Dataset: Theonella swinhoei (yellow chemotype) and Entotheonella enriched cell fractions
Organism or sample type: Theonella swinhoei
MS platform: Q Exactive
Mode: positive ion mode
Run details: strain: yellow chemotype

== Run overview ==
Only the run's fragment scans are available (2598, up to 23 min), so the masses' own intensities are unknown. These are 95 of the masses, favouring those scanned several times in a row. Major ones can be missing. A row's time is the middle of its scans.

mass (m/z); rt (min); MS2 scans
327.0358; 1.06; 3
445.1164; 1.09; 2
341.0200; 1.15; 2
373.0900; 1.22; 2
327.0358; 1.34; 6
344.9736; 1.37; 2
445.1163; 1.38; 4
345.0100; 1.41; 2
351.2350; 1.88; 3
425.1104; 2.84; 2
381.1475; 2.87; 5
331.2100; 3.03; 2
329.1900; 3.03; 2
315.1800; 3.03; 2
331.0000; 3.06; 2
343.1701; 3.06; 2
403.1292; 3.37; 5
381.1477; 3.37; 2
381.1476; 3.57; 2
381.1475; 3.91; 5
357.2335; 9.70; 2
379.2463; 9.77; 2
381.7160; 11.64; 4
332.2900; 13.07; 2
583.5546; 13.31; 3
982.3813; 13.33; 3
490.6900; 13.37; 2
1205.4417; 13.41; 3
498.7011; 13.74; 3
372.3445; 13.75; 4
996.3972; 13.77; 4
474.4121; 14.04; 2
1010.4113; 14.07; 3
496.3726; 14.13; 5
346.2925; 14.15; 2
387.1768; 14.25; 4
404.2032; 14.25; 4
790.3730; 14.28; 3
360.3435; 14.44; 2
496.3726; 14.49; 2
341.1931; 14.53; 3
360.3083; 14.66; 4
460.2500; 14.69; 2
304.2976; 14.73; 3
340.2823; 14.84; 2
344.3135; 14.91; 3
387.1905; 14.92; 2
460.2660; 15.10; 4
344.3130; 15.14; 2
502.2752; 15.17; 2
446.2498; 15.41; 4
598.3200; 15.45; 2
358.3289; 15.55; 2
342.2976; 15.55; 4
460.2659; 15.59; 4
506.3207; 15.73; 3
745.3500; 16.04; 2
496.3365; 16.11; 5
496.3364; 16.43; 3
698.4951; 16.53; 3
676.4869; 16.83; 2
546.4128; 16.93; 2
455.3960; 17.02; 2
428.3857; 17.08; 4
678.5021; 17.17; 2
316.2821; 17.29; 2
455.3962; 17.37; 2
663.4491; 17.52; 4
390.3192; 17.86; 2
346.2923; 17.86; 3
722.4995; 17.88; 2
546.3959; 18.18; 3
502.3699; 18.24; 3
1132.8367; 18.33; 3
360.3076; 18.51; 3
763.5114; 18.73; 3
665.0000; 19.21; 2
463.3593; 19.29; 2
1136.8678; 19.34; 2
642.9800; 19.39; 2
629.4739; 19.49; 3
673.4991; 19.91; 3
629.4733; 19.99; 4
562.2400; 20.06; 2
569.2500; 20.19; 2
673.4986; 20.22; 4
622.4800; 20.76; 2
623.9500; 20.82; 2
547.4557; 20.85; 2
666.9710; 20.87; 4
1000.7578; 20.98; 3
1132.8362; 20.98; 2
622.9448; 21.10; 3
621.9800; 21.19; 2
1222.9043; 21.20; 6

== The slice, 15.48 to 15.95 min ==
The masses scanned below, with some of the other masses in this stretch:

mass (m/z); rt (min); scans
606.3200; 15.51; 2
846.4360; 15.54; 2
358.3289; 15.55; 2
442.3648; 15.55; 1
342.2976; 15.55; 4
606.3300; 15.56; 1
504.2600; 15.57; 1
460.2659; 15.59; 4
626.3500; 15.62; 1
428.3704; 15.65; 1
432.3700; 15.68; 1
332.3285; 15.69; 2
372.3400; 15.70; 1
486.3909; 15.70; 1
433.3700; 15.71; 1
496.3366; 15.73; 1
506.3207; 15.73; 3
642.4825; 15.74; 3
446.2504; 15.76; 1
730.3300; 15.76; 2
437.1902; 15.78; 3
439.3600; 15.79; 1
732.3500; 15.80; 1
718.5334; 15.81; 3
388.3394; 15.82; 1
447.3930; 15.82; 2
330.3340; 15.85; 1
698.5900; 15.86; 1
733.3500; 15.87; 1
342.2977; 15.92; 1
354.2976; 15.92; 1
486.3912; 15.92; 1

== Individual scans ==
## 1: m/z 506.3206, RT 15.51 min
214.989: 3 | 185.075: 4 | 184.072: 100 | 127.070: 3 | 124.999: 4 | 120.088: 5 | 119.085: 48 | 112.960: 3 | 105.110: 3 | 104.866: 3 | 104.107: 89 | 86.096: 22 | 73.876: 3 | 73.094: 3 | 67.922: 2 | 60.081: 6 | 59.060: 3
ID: Fragments are those of a lysophosphatidylcholine. Mass fits LPC 17:2, C25H48NO7P, as [M+H]+.
Peaks: 184.072: C5H15NO4P+ | 119.085: C9H11+ | 104.107: C5H14NO+ | 86.096: C5H12N+ | 60.081: C3H10N+

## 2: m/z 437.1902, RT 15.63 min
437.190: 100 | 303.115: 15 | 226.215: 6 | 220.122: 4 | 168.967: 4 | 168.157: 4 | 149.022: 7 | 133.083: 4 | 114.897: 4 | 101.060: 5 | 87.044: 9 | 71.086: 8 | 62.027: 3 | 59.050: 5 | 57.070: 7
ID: Tentative composition C24H30NaO6+. This scan alone may not settle the call. Estimated probability 0.79.
Ranked candidates for C24H30O6 [M+Na]+: CCc1ccc(C2OC3COC(c4ccc(CC)cc4)OC3C(C(O)CO)O2)cc1 0.14 | Dimethyldibenzylidene sorbitol, Cc1ccc(C2OC3COC(c4ccc(C)c(C)c4)OC3C(C(O)CO)O2)cc1C 0.10 | Cc1cc(C)cc(C2OC3COC(c4cc(C)cc(C)c4)OC3C(C(O)CO)O2)c1 0.04 | not listed 0.72
Peaks: 437.190: C24H30NaO6+ precursor | 149.022: C8H5O3+ | 101.060: C5H9O2+ | 87.044: C4H7O2+ | 71.086: C5H11+ | 59.050: C3H7O+ | 57.070: C4H9+

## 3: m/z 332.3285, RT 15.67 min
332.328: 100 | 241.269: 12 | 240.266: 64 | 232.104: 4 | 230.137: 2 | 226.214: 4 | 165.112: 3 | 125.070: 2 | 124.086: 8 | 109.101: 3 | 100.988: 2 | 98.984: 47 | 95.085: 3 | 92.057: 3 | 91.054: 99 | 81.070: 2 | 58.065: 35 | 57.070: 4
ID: Benzyl-dimethyl-tetradecylammonium, CCCCCCCCCCCCCC[N+](C)(C)Cc1ccccc1 or a close isomer (C23H42N, [M]+). Estimated probability 0.95. Likely class: Benzene and substituted derivatives.
Peaks: 332.328: C23H42N+ precursor | 240.266: C16H34N+ (loss of C7H8) | 91.054: C7H7+ | 58.065: C3H8N+ | 57.070: C4H9+

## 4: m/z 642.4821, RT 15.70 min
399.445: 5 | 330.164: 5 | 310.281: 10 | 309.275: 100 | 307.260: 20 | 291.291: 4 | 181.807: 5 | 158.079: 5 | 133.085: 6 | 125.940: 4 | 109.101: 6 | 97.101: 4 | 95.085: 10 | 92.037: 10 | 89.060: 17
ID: Fragments with one fitting formula: 109.101 C8H13+, 95.085 C7H11+, 89.060 C4H9O2+. Often a marker: 89.060 (polyethylene glycol unit); isomers are possible.

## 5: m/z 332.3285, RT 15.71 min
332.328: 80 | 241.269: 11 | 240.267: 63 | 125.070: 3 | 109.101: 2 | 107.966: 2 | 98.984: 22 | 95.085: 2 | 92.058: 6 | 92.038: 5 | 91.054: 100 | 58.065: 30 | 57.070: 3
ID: Benzyl-dimethyl-tetradecylammonium, CCCCCCCCCCCCCC[N+](C)(C)Cc1ccccc1 or a close isomer (C23H42N, [M]+). Estimated probability 0.95. Likely class: Benzene and substituted derivatives.
Peaks: 332.328: C23H42N+ precursor | 240.267: C16H34N+ (loss of C7H8) | 91.054: C7H7+ | 58.065: C3H8N+

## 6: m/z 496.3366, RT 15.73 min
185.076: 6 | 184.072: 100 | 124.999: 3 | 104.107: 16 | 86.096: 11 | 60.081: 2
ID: Lipid: LPC 16:0 (C24H50NO7P, [M+H]+).
Peaks: 184.072: C5H15NO4P+ | 104.107: C5H14NO+ | 86.096: C5H12N+

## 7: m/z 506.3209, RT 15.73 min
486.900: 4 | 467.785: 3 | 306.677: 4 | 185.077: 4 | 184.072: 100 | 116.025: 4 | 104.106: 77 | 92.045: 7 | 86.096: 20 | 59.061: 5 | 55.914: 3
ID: LPC 17:2, C25H48NO7P, [M+H]+; lysophosphatidylcholine by its class-specific fragments. Double-bond position and branching are not determined.
Peaks: 184.072: C5H15NO4P+ | 104.106: C5H14NO+ | 86.096: C5H12N+

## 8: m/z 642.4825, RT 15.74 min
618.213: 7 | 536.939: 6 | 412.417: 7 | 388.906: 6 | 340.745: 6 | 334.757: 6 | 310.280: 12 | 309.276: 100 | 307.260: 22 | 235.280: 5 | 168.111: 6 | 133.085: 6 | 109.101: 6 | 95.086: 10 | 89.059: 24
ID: Fragments with one fitting formula: 109.101 C8H13+, 95.086 C7H11+, 89.059 C4H9O2+. Often a marker: 89.059 (polyethylene glycol unit); isomers are possible. Tentative formulas, best first: C36H69NO6P+, score 0.28; C43H64NO3+, score 0.15.

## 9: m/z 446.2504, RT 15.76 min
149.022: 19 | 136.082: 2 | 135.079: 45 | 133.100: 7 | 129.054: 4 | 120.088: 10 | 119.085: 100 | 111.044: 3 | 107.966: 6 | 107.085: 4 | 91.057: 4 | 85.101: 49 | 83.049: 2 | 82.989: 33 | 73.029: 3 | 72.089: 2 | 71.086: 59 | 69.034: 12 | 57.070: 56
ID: C25H36NO6+; most likely C25H32O6 as [M+NH4]+. No structure assigned. This scan alone may not settle the call. Estimated probability 0.83.
Ranked candidates for C25H32O6 [M+NH4]+: Cc1ccc(C2OC(C(O)CO)C3OC(c4ccc(C)c(C)c4)OC(C)C3O2)cc1C 0.12 | Cc1ccc(C2OC3COC(c4ccc(C(C)C)cc4)OC3C(C(O)CO)O2)cc1C 0.08 | Cc1ccc(C2OCC3OC(c4ccc(C(C)C)cc4)OC(C(O)CO)C3O2)cc1C 0.05 | not listed 0.75
Peaks: 149.022: C8H5O3+ | 135.079: C9H11O+ | 133.100: C10H13+ | 119.085: C9H11+ | 85.101: C6H13+ | 71.086: C5H11+ | 69.034: C4H5O+ | 57.070: C4H9+

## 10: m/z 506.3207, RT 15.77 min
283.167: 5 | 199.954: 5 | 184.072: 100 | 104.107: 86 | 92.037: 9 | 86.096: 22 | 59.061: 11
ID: [M+H]+ of LPC 17:2, C25H48NO7P (rule-based lipid annotation).
Peaks: 184.072: C5H15NO4P+ | 104.107: C5H14NO+ | 86.096: C5H12N+

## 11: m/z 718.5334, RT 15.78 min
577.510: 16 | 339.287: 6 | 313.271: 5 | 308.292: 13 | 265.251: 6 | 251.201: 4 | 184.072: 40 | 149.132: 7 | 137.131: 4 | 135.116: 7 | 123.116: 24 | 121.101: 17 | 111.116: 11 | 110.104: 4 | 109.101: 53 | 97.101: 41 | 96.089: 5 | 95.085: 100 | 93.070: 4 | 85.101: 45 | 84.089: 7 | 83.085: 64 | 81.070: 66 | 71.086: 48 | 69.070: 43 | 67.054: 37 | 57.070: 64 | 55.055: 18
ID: The ion is C39H77NO8P+. Estimated probability 0.99.
Peaks: 339.287: C21H39O3+ | 313.271: C19H37O3+ | 308.292: C20H38NO+ | 265.251: C18H33O+ | 184.072: C5H15NO4P+ | 149.132: C11H17+ | 137.131: C10H17+ | 135.116: C10H15+ | 123.116: C9H15+ | 121.101: C9H13+ | 111.116: C8H15+ | 109.101: C8H13+ | 97.101: C7H13+ | 95.085: C7H11+ | 93.070: C7H9+ | 85.101: C6H13+ | 83.085: C6H11+ | 81.070: C6H9+ | 71.086: C5H11+ | 69.070: C5H9+ | 67.054: C5H7+ | 57.070: C4H9+ | 55.055: C4H7+

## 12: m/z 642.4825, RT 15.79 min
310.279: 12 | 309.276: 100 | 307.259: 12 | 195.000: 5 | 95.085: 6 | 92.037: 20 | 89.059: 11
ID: Fragments with one fitting formula: 95.085 C7H11+, 89.059 C4H9O2+.

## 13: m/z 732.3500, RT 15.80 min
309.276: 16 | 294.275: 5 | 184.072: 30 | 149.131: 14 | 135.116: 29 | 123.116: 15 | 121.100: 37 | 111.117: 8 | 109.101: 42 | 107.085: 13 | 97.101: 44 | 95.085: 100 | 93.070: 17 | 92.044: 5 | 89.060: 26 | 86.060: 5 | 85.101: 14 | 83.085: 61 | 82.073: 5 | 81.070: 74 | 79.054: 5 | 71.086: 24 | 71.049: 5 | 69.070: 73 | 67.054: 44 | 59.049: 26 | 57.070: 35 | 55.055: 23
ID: Fragments with one fitting formula: 149.131 C11H17+, 135.116 C10H15+, 123.116 C9H15+, 121.100 C9H13+, 111.117 C8H15+, 109.101 C8H13+, 107.085 C8H11+, 97.101 C7H13+, 95.085 C7H11+, 93.070 C7H9+, 89.060 C4H9O2+, 85.101 C6H13+, 83.085 C6H11+, 81.070 C6H9+, 79.054 C6H7+, 71.086 C5H11+, 69.070 C5H9+, 67.054 C5H7+, 59.049 C3H7O+, 57.070 C4H9+, 55.055 C4H7+. Often a marker: 89.060 (polyethylene glycol unit); isomers are possible. Tentative formulas, best first: C36H55NNaO13+, score 0.12; C45H50NO8+, score 0.10.

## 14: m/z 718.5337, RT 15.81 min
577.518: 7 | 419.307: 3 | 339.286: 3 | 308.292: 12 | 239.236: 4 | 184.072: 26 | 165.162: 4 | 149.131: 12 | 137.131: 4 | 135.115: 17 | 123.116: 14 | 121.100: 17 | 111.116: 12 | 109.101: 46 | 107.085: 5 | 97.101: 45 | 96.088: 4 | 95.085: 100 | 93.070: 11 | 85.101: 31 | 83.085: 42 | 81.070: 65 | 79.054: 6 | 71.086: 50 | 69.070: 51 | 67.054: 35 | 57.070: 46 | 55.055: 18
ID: The ion is C39H77NO8P+. Estimated probability 0.99. Likely class: Glycerophospholipids.
Peaks: 577.518: C37H69O4+ (loss of C2H8NO4P) | 308.292: C20H38NO+ | 184.072: C5H15NO4P+ | 149.131: C11H17+ | 137.131: C10H17+ | 135.115: C10H15+ | 123.116: C9H15+ | 121.100: C9H13+ | 111.116: C8H15+ | 109.101: C8H13+ | 107.085: C8H11+ | 97.101: C7H13+ | 95.085: C7H11+ | 93.070: C7H9+ | 85.101: C6H13+ | 83.085: C6H11+ | 81.070: C6H9+ | 79.054: C6H7+ | 71.086: C5H11+ | 69.070: C5H9+ | 67.054: C5H7+ | 57.070: C4H9+ | 55.055: C4H7+

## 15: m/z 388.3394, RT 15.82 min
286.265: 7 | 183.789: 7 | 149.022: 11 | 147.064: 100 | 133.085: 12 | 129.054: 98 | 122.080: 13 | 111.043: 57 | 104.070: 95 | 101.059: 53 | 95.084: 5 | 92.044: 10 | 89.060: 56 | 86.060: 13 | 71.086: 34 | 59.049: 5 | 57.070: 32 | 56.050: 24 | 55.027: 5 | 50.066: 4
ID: The ion is C22H46NO4+. Estimated probability 1.00. Likely class: Fatty Acyls.
Peaks: 147.064: C6H11O4+ | 129.054: C6H9O3+ | 111.043: C6H7O2+ | 101.059: C5H9O2+ | 95.084: C7H11+ | 71.086: C5H11+ | 59.049: C3H7O+ | 57.070: C4H9+

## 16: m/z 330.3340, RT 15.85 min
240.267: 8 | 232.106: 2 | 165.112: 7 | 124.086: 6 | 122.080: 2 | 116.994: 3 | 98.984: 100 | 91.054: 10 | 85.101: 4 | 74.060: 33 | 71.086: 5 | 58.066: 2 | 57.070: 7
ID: Tentative composition C20H44NO2+. Much of the strong signal is not assigned to this ion.

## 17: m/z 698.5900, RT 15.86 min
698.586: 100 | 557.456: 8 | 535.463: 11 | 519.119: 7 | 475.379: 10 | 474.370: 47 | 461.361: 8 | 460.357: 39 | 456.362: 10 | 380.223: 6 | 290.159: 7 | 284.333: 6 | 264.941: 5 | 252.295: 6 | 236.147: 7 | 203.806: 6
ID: Tentative composition C41H80NO7+.

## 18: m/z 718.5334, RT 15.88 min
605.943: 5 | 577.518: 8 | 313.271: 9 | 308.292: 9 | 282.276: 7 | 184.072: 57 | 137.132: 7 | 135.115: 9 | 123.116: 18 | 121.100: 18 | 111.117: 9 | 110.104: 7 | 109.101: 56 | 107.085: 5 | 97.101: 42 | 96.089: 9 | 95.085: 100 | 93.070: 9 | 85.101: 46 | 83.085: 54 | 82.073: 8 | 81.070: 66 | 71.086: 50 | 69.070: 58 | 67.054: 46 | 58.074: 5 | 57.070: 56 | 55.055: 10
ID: The ion is C39H77NO8P+. Estimated probability 0.99.
Peaks: 577.518: C37H69O4+ (loss of C2H8NO4P) | 313.271: C19H37O3+ | 308.292: C20H38NO+ | 184.072: C5H15NO4P+ | 137.132: C10H17+ | 135.115: C10H15+ | 123.116: C9H15+ | 121.100: C9H13+ | 111.117: C8H15+ | 109.101: C8H13+ | 107.085: C8H11+ | 97.101: C7H13+ | 95.085: C7H11+ | 93.070: C7H9+ | 85.101: C6H13+ | 83.085: C6H11+ | 81.070: C6H9+ | 71.086: C5H11+ | 69.070: C5H9+ | 67.054: C5H7+ | 57.070: C4H9+ | 55.055: C4H7+

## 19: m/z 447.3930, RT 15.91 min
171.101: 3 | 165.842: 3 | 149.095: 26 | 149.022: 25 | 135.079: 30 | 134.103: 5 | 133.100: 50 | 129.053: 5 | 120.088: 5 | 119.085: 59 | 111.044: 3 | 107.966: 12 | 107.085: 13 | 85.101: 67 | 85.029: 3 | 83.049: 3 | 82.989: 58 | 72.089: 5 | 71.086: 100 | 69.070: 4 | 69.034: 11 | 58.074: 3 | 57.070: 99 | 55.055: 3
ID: C26H56O3P+; most likely C26H55O3P as [M+H]+. No structure assigned. This scan alone may not settle the call. Estimated probability 0.80.
Ranked candidates for C26H55O3P [M+H]+: ditridecyl hydrogen phosphite, CCCCCCCCCCCCCOP(O)OCCCCCCCCCCCCC 0.29 | bis(11-methyldodecyl) hydrogen phosphite, CC(C)CCCCCCCCCCOP(O)OCCCCCCCCCCC(C)C 0.06 | octyl bis(3,5,5-trimethylhexyl) phosphite, CCCCCCCCOP(OCCC(C)CC(C)(C)C)OCCC(C)CC(C)(C)C 0.03 | decyl dioctyl phosphite, CCCCCCCCCCOP(OCCCCCCCC)OCCCCCCCC 0.03 | CC(C)CCCCCCCOP(OCCCCCC(C)C)OCCCCCC(C)C (in silico) 0.03 | not listed 0.56
Peaks: 133.100: C10H13+ | 119.085: C9H11+ | 107.085: C8H11+ | 85.101: C6H13+ | 82.989: H4O3P+ | 71.086: C5H11+ | 57.070: C4H9+

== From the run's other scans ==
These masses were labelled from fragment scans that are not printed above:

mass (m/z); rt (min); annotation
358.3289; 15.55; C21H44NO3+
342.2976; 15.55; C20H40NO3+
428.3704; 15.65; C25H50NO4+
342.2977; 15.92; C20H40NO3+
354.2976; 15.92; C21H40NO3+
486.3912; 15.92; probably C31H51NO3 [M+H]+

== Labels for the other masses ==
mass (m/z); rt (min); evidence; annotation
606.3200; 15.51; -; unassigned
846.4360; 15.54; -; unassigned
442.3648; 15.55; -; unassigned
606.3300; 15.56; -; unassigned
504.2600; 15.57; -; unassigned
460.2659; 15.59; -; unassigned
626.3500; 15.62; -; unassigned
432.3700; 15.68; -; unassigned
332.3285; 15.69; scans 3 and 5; Benzyl-dimethyl-tetradecylammonium or an isomer, C23H42N [M]+, usually a lab contaminant
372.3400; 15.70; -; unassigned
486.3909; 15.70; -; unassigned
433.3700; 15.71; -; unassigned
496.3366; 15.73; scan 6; LPC 16:0, C24H50NO7P [M+H]+
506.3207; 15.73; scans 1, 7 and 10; LPC 17:2, C25H48NO7P [M+H]+
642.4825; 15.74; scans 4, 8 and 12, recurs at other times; unassigned (perhaps background, or a peak's tail)
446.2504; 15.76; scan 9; probably C25H32O6 [M+NH4]+
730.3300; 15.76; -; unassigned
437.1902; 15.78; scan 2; tentatively C24H30NaO6+
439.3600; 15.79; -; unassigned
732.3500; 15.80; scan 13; unassigned
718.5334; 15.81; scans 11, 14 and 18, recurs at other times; C39H77NO8P+ (perhaps background, or a peak's tail)
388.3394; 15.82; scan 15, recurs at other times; C22H46NO4+ (perhaps background, or a peak's tail)
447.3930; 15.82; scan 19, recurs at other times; probably C26H55O3P [M+H]+ (perhaps background, or a peak's tail)
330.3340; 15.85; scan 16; tentatively C20H44NO2+ (the spectrum may be mixed)
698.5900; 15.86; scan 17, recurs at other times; tentatively C41H80NO7+ (perhaps background, or a peak's tail)
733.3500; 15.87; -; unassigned